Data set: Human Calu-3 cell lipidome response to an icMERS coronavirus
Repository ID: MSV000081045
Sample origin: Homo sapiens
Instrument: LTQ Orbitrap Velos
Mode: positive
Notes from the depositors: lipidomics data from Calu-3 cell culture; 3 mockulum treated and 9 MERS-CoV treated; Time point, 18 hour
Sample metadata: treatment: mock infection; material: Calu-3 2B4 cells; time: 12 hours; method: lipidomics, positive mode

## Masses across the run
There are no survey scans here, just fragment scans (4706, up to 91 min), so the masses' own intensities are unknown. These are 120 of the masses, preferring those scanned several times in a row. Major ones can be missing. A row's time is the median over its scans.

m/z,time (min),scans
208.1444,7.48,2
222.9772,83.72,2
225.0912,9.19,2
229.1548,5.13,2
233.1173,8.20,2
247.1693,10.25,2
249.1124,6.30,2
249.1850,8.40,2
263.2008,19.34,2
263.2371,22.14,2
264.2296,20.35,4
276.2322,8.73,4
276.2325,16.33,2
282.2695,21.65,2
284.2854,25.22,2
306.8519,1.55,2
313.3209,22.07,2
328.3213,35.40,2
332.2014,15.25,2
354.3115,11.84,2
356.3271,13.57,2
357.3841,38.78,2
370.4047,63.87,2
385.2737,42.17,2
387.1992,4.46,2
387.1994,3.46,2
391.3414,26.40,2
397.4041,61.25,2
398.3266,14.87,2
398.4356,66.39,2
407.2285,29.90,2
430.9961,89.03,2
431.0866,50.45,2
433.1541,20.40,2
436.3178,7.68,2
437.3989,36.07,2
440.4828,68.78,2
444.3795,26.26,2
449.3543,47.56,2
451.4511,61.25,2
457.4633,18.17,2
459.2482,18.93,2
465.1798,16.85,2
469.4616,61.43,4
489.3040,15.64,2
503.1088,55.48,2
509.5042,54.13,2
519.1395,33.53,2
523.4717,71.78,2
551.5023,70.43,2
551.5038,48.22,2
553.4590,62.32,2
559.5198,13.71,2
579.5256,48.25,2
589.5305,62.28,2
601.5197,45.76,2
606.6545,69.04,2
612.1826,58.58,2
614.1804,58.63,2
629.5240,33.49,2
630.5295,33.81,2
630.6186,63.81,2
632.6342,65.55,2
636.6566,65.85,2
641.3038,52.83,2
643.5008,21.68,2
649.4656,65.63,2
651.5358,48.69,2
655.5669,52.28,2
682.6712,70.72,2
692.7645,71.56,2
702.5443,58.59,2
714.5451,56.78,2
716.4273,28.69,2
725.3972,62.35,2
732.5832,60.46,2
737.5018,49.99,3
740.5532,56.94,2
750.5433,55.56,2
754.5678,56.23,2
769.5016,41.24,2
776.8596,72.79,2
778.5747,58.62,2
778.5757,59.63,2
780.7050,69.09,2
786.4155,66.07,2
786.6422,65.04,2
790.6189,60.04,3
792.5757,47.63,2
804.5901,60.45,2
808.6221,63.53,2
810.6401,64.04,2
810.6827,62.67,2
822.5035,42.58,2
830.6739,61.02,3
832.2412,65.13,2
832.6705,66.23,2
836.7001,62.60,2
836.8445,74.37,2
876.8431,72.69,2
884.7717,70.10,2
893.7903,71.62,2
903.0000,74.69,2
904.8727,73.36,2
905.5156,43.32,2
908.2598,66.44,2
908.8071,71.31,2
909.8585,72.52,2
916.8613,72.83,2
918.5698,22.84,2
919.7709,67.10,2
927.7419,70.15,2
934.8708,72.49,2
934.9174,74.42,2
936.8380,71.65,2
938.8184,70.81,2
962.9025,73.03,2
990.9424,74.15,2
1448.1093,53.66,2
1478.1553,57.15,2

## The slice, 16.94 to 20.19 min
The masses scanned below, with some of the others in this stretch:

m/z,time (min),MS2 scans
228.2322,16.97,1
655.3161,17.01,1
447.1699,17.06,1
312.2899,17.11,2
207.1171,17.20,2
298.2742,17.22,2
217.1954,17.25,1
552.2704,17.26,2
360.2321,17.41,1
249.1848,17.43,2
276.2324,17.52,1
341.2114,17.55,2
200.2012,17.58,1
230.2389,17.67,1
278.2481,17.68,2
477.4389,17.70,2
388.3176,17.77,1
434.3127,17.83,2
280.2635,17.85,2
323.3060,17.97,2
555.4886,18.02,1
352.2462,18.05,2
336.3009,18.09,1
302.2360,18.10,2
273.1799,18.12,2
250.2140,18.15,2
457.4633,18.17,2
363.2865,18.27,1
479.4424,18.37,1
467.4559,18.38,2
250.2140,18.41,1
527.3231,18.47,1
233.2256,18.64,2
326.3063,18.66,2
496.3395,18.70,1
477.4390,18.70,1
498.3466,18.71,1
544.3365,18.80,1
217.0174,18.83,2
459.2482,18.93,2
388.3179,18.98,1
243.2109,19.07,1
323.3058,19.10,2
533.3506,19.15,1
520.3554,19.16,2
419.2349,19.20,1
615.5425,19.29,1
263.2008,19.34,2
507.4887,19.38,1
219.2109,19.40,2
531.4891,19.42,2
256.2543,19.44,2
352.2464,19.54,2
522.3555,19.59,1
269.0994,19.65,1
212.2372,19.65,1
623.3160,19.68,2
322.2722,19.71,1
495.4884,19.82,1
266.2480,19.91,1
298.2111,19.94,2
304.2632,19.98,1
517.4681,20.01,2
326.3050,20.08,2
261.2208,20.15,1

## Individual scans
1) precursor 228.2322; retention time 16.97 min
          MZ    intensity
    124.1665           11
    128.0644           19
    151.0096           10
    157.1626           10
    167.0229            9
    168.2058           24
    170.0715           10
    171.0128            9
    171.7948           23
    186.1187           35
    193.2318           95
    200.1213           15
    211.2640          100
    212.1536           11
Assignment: Best ion formula, uncertain: C14H30NO+. Some main peaks are unassigned, so the spectrum may be mixed.

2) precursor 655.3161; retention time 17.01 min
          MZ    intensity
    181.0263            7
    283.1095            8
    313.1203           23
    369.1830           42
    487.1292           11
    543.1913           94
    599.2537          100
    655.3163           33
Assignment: Neutral losses: C4H8 to 599.2537. Formula candidates: C33H53O9P2+, score 0.33; C38H49NaO6P+, score 0.09. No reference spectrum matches.

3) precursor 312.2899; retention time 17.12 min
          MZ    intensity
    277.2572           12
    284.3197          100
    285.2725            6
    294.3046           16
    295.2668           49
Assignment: Best ion formula, uncertain: C19H38NO2+. This scan alone may not settle the call. Some main peaks are unassigned, so the spectrum may be mixed.

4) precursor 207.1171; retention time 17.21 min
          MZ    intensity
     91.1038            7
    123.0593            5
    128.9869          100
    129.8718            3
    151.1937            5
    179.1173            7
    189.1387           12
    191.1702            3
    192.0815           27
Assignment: The ion is C16H15+. This scan alone may not settle the call. Some main peaks are unassigned, so the spectrum may be mixed.

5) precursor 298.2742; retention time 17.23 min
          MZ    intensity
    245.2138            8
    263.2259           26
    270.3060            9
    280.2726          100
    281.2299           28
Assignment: The ion is C18H36NO2+. This scan alone may not settle the call. Some main peaks are unassigned, so the spectrum may be mixed.

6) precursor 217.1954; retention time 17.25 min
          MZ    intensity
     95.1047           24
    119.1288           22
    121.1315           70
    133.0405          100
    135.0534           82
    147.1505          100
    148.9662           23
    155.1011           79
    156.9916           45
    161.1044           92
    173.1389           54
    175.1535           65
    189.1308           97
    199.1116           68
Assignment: The ion is C16H25+. This scan alone may not settle the call. Some main peaks are unassigned, so the spectrum may be mixed.

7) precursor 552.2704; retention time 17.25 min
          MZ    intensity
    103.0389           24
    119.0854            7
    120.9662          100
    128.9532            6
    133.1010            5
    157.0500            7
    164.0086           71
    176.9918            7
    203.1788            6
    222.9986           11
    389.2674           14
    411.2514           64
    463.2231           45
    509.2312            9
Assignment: C26H44NNaO8P+; most likely C26H44NO8P as [M+Na]+. No structure assigned. Confidence 0.96.
Assigned peaks:
  103.0389 C4H7O3+
  119.0854 C9H11+
  133.1010 C10H13+
  157.0500 C7H9O4+
  164.0086 C2H8NNaO4P+
  176.9918 C3H7NaO5P+
  203.1788 C15H23+
  222.9986 C4H9NaO7P+
  389.2674 C22H38NaO4+
  463.2231 C23H37NaO6P+
Possible structures for C26H44NO8P [M+Na]+ (probability):
  14% CCCCCC=CCC=CCC=CCC=CCCCC(=O)OC(COC=O)COP(=O)(O)OCCN (in silico)
  6% CCCCCC=CCC=CCC=CCC=CCCCC(=O)OCC(COP(=O)(O)OCCN)OC=O (in silico)
  80% not listed

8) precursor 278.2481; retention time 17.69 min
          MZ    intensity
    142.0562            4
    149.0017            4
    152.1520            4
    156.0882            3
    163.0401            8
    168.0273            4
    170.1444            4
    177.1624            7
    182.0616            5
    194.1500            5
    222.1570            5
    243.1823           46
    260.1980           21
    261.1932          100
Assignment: The ion is C18H32NO+. This scan alone may not settle the call. Some main peaks are unassigned, so the spectrum may be mixed.

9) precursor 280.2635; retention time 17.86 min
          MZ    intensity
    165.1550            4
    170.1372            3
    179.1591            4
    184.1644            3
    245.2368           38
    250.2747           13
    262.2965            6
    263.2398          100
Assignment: Best ion formula, uncertain: C18H34NO+.

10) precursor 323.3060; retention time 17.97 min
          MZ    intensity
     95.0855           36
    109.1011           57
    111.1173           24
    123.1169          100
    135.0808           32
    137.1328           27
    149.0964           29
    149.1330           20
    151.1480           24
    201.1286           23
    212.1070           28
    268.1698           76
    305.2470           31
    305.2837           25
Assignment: Best ion formula, uncertain: C20H39N2O+. Another ion of the same compound would help confirm this. Confidence 0.80.
Assigned peaks:
  95.0855 C7H11+
  109.1011 C8H13+
  111.1173 C8H15+
  123.1169 C9H15+
  135.0808 C9H11O+
  137.1328 C10H17+
  149.0964 C10H13O+
  149.1330 C11H17+
  151.1480 C11H19+

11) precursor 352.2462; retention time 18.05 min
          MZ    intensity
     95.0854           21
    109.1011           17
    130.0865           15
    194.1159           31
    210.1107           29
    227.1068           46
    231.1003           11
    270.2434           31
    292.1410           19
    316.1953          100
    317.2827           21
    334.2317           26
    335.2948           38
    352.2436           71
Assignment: Fragments with one fitting formula: 130.0865 C6H12NO2+, 109.1011 C8H13+, 95.0854 C7H11+. Formula: undetermined. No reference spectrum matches.

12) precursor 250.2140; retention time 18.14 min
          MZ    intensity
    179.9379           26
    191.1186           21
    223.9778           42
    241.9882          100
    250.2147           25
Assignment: Best ion formula, uncertain: C14H29NNaO+. Another ion of the same compound would help confirm this. Some main peaks are unassigned, so the spectrum may be mixed.

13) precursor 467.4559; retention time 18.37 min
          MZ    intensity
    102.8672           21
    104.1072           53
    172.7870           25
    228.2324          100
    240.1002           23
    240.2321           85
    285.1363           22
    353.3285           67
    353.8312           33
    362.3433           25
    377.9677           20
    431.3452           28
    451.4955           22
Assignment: Fragments with one fitting formula: 104.1072 C5H14NO+. Formula candidates: C29H59N2O2+, score 0.08. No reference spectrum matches.

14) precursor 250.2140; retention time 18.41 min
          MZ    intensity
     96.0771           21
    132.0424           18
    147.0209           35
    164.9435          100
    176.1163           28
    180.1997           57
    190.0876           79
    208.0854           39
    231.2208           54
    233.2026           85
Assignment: Best ion formula, uncertain: C14H29NNaO+. Another ion of the same compound would help confirm this.

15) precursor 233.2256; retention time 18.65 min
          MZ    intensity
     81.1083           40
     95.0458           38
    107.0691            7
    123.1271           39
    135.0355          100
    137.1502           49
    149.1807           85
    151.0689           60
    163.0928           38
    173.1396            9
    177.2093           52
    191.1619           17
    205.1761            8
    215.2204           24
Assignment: The ion is C17H29+. This scan alone may not settle the call. Some main peaks are unassigned, so the spectrum may be mixed.

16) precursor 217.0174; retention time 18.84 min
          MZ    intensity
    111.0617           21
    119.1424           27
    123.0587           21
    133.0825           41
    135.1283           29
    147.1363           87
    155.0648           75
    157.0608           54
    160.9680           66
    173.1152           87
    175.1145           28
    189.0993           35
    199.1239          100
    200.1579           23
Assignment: Formula: undetermined. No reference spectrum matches.

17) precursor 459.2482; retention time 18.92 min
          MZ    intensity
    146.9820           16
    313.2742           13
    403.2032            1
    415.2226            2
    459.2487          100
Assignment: [M+Na]+ of C21H41O7P; a weak lead is C=COP(=O)(O)OCC(O)COC(=O)CCCCCCCCCCCCCCC or something close to it. Confidence 0.51.
Assigned peaks:
  146.9820 C2H5NaO4P+
  313.2742 C19H37O3+
  415.2226 C19H37NaO6P+
  459.2487 precursor
Possible structures for C21H41O7P [M+Na]+ (probability):
  25% C=COP(=O)(O)OCC(O)COC(=O)CCCCCCCCCCCCCCC
  10% CCCCCCCCCCCCCCCC(=O)OCC(O)COP1(=O)OCCO1 (in silico)
  65% not listed

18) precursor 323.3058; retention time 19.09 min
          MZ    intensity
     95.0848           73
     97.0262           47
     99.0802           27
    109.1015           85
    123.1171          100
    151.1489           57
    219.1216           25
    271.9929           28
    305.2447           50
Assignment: C20H39N2O+; most likely C20H38N2O as [M+H]+. No structure assigned. Confidence 0.74.
Assigned peaks:
  95.0848 C7H11+
  99.0802 C6H11O+
  109.1015 C8H13+
  123.1171 C9H15+
  151.1489 C11H19+
Possible structures for C20H38N2O [M+H]+ (probability):
  17% CC1=C(CCN2CCN(C(C)C)C(CCO)C2)C(C)(C)CCC1
  83% not listed

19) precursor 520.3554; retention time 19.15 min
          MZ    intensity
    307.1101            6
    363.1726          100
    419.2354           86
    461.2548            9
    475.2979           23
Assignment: [M+NH4]+ of C30H47O4P; best candidate, uncertain: bis(2,4-ditert-butylphenyl) ethyl phosphate, CCOP(=O)(Oc1ccc(C(C)(C)C)cc1C(C)(C)C)Oc1ccc(C(C)(C)C)cc1C(C)(C)C. Confidence 0.63.
Assigned peaks:
  307.1101 C16H20O4P+
  363.1726 C20H28O4P+
  419.2354 C24H36O4P+
  475.2979 C28H44O4P+
Possible structures for C30H47O4P [M+NH4]+ (probability):
  63% bis(2,4-ditert-butylphenyl) ethyl phosphate, CCOP(=O)(Oc1ccc(C(C)(C)C)cc1C(C)(C)C)Oc1ccc(C(C)(C)C)cc1C(C)(C)C
  37% not listed

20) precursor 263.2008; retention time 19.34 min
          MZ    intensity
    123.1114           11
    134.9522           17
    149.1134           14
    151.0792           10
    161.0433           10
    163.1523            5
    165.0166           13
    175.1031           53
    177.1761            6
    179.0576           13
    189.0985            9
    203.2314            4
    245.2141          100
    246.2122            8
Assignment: The ion is C17H27O2+. This scan alone may not settle the call. Some main peaks are unassigned, so the spectrum may be mixed.

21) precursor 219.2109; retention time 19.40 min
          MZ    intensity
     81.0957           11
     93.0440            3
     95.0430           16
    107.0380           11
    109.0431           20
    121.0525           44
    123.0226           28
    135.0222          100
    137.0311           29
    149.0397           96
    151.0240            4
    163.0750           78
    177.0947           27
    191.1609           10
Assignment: The ion is C16H27+. This scan alone may not settle the call. Some main peaks are unassigned, so the spectrum may be mixed.

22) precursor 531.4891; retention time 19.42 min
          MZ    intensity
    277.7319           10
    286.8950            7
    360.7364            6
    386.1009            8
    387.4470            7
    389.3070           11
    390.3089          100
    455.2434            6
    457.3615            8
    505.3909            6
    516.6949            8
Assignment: Best ion formula, uncertain: C34H63N2O2+. This scan alone may not settle the call. Some main peaks are unassigned, so the spectrum may be mixed.

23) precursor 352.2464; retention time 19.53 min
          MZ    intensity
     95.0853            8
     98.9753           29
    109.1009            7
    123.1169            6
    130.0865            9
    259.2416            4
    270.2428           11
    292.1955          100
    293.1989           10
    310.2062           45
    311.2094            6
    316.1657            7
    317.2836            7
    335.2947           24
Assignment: Fragments with one fitting formula: 130.0865 C6H12NO2+, 123.1169 C9H15+, 109.1009 C8H13+, 95.0853 C7H11+. Formula: undetermined. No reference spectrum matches.

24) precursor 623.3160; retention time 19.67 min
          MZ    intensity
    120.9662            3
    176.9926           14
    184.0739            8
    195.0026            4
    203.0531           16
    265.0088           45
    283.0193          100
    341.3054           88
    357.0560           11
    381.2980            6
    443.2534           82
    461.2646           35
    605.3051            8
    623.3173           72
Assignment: Probably LPI 18:0, C27H53O12P, as [M+Na]+. Confidence 0.74.
Assigned peaks:
  176.9926 C3H7NaO5P+
  195.0026 C3H9NaO6P+
  203.0531 C6H12NaO6+
  265.0088 C6H11NaO8P+
  283.0193 C6H13NaO9P+
  341.3054 C21H41O3+
  357.0560 C9H19NaO11P+
  381.2980 C21H42NaO4+
  443.2534 C21H41NaO6P+
  461.2646 C21H43NaO7P+
  605.3051 C27H51NaO11P+
  623.3173 precursor

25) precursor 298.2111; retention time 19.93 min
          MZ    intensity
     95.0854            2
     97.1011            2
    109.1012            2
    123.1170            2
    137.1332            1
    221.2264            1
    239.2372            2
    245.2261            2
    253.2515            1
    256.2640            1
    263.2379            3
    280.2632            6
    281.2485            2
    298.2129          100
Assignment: Fragments with one fitting formula: 123.1170 C9H15+, 109.1012 C8H13+, 97.1011 C7H13+, 95.0854 C7H11+. Formula: undetermined. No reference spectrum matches.

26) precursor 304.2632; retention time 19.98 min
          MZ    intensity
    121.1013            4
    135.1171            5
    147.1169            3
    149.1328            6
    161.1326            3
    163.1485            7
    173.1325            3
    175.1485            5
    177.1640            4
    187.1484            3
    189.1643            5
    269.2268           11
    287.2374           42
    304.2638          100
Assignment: The ion is C20H34NO+. Confidence 1.00. Likely class: Fatty Acyls.
Assigned peaks:
  121.1013 C9H13+
  135.1171 C10H15+
  147.1169 C11H15+
  149.1328 C11H17+
  161.1326 C12H17+
  163.1485 C12H19+
  173.1325 C13H17+
  175.1485 C13H19+
  177.1640 C13H21+
  187.1484 C14H19+
  189.1643 C14H21+
  269.2268 C20H29+
  287.2374 C20H31O+
  304.2638 precursor

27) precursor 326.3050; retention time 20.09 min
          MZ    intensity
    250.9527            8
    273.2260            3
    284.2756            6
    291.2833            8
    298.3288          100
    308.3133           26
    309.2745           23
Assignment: The ion is C20H40NO2+. This scan alone may not settle the call. Some main peaks are unassigned, so the spectrum may be mixed.

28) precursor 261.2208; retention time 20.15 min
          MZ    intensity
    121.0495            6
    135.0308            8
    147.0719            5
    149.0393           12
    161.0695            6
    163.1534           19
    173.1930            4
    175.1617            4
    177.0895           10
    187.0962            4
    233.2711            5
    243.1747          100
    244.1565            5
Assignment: Best ion formula, uncertain: C18H29O+. This scan alone may not settle the call. Some main peaks are unassigned, so the spectrum may be mixed.

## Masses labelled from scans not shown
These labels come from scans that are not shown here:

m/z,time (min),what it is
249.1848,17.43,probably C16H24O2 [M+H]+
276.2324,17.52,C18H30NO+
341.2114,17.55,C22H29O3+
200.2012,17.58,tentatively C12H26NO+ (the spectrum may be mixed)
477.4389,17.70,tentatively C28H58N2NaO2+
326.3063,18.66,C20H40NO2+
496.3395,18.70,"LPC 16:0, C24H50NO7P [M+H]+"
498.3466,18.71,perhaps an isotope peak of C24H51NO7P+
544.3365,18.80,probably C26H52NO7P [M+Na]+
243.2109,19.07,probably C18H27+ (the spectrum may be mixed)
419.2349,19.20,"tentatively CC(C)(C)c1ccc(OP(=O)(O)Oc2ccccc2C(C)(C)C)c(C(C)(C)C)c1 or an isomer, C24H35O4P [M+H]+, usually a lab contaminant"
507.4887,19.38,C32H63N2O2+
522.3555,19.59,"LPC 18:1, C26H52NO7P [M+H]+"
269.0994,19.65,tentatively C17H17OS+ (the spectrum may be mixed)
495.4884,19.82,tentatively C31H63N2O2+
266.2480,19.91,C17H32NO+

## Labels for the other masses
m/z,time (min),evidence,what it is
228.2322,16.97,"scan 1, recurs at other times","tentatively C14H30NO+ (the spectrum may be mixed) (perhaps background, or a peak's tail)"
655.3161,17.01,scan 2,no label
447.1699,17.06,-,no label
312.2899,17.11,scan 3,tentatively C19H38NO2+ (the spectrum may be mixed)
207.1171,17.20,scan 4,probably C16H15+ (the spectrum may be mixed)
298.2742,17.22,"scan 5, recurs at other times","probably C18H36NO2+ (the spectrum may be mixed) (perhaps background, or a peak's tail)"
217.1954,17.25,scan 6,probably C16H25+ (the spectrum may be mixed)
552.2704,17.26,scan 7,probably C26H44NO8P [M+Na]+
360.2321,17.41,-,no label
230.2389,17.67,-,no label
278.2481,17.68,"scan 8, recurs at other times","probably C18H32NO+ (the spectrum may be mixed) (perhaps background, or a peak's tail)"
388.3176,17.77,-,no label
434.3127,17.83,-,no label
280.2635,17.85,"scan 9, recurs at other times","tentatively C18H34NO+ (perhaps background, or a peak's tail)"
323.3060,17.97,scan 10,tentatively C20H39N2O+
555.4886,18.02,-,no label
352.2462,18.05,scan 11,no label
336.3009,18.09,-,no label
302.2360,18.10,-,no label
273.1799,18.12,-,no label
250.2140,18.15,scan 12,tentatively C14H29NNaO+ (the spectrum may be mixed)
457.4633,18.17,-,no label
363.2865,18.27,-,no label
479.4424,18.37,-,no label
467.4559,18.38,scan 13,no label
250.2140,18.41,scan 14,tentatively C14H29NNaO+
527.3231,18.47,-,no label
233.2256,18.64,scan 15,probably C17H29+ (the spectrum may be mixed)
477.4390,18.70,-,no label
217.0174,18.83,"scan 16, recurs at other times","no label (perhaps background, or a peak's tail)"
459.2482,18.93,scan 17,"tentatively C=COP(=O)(O)OCC(O)COC(=O)CCCCCCCCCCCCCCC or an isomer, C21H41O7P [M+Na]+"
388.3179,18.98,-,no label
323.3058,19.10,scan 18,probably C20H38N2O [M+H]+
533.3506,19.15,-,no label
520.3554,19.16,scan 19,"tentatively bis(2,4-ditert-butylphenyl) ethyl phosphate, C30H47O4P [M+NH4]+, usually a lab contaminant"
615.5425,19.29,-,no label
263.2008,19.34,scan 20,probably C17H27O2+ (the spectrum may be mixed)
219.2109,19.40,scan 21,probably C16H27+ (the spectrum may be mixed)
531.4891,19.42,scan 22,tentatively C34H63N2O2+ (the spectrum may be mixed)
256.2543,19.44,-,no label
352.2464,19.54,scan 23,no label
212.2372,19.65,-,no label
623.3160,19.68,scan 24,"likely LPI 18:0, C27H53O12P [M+Na]+"
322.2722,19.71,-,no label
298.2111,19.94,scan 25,no label
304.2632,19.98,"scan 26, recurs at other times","C20H34NO+ (perhaps background, or a peak's tail)"
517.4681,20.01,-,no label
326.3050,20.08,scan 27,probably C20H40NO2+ (the spectrum may be mixed)
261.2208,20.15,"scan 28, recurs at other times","tentatively C18H29O+ (the spectrum may be mixed) (perhaps background, or a peak's tail)"